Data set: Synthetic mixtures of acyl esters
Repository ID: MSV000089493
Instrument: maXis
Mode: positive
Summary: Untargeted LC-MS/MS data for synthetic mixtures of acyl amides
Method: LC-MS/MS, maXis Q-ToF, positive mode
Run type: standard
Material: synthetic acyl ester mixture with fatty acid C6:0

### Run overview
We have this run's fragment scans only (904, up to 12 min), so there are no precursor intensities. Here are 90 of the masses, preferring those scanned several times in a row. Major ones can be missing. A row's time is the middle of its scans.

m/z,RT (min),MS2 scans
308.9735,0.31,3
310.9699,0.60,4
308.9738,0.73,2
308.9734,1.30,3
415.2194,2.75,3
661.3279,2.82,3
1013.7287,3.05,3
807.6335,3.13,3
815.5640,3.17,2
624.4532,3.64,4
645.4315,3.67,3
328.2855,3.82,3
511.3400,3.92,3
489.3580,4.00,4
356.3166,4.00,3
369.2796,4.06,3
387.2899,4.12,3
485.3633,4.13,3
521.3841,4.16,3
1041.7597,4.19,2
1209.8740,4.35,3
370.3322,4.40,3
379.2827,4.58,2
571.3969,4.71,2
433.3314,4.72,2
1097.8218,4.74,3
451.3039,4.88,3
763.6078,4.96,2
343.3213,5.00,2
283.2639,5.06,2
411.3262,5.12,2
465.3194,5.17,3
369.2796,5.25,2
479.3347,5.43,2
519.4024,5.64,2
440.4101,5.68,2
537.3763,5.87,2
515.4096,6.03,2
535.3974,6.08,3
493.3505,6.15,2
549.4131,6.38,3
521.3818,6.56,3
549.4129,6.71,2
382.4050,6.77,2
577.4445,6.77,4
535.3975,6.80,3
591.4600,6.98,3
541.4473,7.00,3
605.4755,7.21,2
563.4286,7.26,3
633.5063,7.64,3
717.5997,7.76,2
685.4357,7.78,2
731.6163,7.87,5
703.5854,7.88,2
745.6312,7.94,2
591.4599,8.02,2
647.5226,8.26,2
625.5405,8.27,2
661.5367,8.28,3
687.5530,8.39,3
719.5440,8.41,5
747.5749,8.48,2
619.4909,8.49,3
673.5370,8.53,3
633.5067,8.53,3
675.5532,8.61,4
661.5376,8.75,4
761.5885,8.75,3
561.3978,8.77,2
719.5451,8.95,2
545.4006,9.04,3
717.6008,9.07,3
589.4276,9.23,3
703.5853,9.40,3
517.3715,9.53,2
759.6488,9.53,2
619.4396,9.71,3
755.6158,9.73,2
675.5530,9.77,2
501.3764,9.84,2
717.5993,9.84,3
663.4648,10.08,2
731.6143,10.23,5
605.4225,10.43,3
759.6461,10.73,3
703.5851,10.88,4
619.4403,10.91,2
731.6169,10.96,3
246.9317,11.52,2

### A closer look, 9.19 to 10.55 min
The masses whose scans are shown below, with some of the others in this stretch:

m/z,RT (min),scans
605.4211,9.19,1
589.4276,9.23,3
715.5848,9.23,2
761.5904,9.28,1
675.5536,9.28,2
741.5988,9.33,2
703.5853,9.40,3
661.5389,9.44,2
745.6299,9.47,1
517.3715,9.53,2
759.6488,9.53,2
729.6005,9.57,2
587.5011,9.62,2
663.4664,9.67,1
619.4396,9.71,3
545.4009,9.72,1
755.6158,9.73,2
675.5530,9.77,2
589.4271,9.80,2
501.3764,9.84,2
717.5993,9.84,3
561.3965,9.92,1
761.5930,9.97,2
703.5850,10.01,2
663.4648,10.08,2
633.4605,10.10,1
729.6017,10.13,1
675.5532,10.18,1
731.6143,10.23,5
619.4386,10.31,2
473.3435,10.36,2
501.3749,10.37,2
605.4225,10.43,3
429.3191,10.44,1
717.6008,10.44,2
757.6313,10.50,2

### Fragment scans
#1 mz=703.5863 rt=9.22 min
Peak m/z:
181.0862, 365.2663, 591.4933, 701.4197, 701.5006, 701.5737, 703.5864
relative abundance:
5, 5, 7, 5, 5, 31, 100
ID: Best ion formula, uncertain: C42H80NaO6+. This scan alone may not settle the call.

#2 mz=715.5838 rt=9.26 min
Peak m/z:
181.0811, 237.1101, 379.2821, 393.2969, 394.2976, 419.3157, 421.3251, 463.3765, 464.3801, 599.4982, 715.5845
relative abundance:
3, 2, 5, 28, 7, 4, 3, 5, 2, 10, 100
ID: Best ion formula, uncertain: C43H80NaO6+. Confidence 0.51.
Fragment ions:
237.1101 C11H18NaO4+
393.2969 C22H42NaO4+
419.3157 C26H43O4+
599.4982 C37H68NaO4+
715.5845 C43H80NaO6+ (precursor)

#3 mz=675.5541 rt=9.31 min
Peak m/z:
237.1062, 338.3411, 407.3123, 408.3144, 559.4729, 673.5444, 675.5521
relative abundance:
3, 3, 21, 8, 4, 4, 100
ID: Best ion formula, uncertain: C40H76NaO6+. This scan alone may not settle the call.

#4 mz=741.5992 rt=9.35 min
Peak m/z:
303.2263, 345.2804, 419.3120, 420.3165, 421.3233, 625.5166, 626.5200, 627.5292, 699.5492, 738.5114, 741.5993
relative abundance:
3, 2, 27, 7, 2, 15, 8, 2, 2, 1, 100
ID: Best ion formula, uncertain: C47H81O6+. This scan alone may not settle the call.

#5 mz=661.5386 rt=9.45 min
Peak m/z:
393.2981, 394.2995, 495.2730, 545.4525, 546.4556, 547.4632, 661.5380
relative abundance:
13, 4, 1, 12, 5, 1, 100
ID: Best ion formula, uncertain: C39H74NaO6+.
Fragment ions:
545.4525 C33H62NaO4+
661.5380 C39H74NaO6+ (precursor)

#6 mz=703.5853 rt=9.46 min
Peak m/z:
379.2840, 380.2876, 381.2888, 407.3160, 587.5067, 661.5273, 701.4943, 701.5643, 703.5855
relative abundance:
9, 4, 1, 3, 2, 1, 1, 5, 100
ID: Best ion formula, uncertain: C42H80NaO6+.
Fragment ions:
379.2840 C23H39O4+
407.3160 C25H43O4+
703.5855 C42H80NaO6+ (precursor)

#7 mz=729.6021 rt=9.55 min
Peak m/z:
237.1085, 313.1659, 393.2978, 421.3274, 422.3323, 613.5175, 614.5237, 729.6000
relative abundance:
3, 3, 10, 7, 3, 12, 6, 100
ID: Best ion formula, uncertain: C44H82NaO6+. This scan alone may not settle the call. Confidence 0.66.
Fragment ions:
237.1085 C11H18NaO4+
421.3274 C24H46NaO4+
613.5175 C38H70NaO4+
729.6000 C44H82NaO6+ (precursor)

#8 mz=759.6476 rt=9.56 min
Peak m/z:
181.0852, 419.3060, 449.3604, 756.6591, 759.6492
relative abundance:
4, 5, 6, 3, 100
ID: Best ion formula, uncertain: C46H88NaO6+.
Fragment ions:
181.0852 C10H13O3+
759.6492 C46H88NaO6+ (precursor)

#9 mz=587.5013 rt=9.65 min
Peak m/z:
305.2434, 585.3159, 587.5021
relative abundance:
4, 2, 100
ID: Best ion formula, uncertain: C36H68NaO4+. This scan alone may not settle the call. Confidence 0.78.
Fragment ions:
305.2434 C18H34NaO2+
587.5021 C36H68NaO4+ (precursor)

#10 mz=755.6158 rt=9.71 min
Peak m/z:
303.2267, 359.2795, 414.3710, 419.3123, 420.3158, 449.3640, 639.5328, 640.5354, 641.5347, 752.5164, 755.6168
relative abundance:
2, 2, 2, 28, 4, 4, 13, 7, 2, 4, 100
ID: Best ion formula, uncertain: C48H83O6+. This scan alone may not settle the call.

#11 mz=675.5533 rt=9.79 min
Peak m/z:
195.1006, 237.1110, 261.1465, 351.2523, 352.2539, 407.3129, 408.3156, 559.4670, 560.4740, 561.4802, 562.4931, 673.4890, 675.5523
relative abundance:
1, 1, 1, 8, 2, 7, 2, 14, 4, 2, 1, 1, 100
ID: Likely formula C40H76O6 ([M+Na]+, ion C40H76NaO6+). This scan alone may not settle the call. Confidence 0.78.
Fragment ions:
195.1006 C11H15O3+
237.1110 C13H17O4+
261.1465 C14H22NaO3+
351.2523 C21H35O4+
559.4670 C34H64NaO4+
675.5523 C40H76NaO6+ (precursor)

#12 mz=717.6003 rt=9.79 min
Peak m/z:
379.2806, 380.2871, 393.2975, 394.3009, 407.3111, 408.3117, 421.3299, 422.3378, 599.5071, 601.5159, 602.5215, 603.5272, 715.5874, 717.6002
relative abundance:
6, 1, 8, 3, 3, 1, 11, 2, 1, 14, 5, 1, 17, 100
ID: Best ion formula, uncertain: C43H82NaO6+. Confidence 0.59.
Fragment ions:
379.2806 C21H40NaO4+
407.3111 C23H44NaO4+
601.5159 C37H70NaO4+
717.6002 C43H82NaO6+ (precursor)

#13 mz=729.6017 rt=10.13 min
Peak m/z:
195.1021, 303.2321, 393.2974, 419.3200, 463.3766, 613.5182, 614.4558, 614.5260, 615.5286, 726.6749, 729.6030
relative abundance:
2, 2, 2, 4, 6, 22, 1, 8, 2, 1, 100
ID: Likely formula C44H82O6 ([M+Na]+, ion C44H82NaO6+). This scan alone may not settle the call. Confidence 0.79.
Fragment ions:
195.1021 C11H15O3+
303.2321 C20H31O2+
613.5182 C38H70NaO4+
729.6030 C44H82NaO6+ (precursor)

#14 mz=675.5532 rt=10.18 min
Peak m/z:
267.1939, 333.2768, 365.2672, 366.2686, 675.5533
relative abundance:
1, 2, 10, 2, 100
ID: Best ion formula, uncertain: C40H76NaO6+. Confidence 0.83.
Fragment ions:
267.1939 C16H27O3+
675.5533 C40H76NaO6+ (precursor)

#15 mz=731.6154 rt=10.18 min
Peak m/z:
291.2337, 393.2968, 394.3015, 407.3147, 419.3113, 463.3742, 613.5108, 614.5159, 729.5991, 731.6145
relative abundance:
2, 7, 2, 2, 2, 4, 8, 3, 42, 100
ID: Best ion formula, uncertain: C44H84NaO6+. This scan alone may not settle the call.

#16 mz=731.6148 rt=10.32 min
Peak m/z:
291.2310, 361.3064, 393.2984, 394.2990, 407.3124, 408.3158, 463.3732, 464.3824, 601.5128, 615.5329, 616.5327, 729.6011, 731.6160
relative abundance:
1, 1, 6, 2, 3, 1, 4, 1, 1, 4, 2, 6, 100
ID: Best ion formula, uncertain: C44H84NaO6+. This scan alone may not settle the call. Confidence 0.73.
Fragment ions:
291.2310 C19H31O2+
361.3064 C22H42NaO2+
407.3124 C23H44NaO4+
463.3732 C27H52NaO4+
601.5128 C37H70NaO4+
615.5329 C38H72NaO4+
731.6160 C44H84NaO6+ (precursor)

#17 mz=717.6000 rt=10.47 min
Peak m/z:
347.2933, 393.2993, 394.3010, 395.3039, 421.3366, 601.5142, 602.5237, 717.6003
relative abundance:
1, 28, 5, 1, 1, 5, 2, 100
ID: Best ion formula, uncertain: C43H82NaO6+.
Fragment ions:
347.2933 C23H39O2+
393.2993 C24H41O4+
601.5142 C37H70NaO4+

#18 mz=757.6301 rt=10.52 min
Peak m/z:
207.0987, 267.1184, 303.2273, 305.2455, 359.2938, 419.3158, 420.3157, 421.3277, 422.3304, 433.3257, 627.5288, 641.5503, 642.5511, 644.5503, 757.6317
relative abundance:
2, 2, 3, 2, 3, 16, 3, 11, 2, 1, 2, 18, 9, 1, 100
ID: Best ion formula, uncertain: C46H86NaO6+. This scan alone may not settle the call. Confidence 0.70.
Fragment ions:
207.0987 C10H16NaO3+
359.2938 C24H39O2+
419.3158 C26H43O4+
421.3277 C24H46NaO4+
627.5288 C39H72NaO4+
757.6317 C46H86NaO6+ (precursor)

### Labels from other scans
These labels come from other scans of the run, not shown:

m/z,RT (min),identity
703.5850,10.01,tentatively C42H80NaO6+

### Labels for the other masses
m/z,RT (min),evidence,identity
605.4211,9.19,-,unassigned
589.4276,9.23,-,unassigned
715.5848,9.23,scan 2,tentatively C43H80NaO6+
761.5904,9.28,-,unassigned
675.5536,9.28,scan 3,tentatively C40H76NaO6+
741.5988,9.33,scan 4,tentatively C47H81O6+
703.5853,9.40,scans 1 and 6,tentatively C42H80NaO6+
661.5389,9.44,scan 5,tentatively C39H74NaO6+
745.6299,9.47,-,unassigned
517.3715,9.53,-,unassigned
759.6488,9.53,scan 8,tentatively C46H88NaO6+
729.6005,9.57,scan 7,tentatively C44H82NaO6+
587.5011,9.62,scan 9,tentatively C36H68NaO4+
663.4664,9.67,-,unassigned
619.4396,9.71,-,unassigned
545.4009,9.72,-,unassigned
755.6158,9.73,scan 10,tentatively C48H83O6+
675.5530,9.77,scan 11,probably C40H76O6 [M+Na]+
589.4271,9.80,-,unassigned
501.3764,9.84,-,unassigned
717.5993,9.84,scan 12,tentatively C43H82NaO6+
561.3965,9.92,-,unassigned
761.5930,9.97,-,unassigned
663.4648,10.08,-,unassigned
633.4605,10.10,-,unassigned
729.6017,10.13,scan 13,probably C44H82O6 [M+Na]+
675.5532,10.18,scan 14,tentatively C40H76NaO6+
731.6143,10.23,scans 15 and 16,tentatively C44H84NaO6+
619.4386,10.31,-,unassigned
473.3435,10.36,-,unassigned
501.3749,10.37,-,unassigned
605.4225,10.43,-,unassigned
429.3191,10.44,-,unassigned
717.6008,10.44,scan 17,tentatively C43H82NaO6+
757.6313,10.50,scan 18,tentatively C46H86NaO6+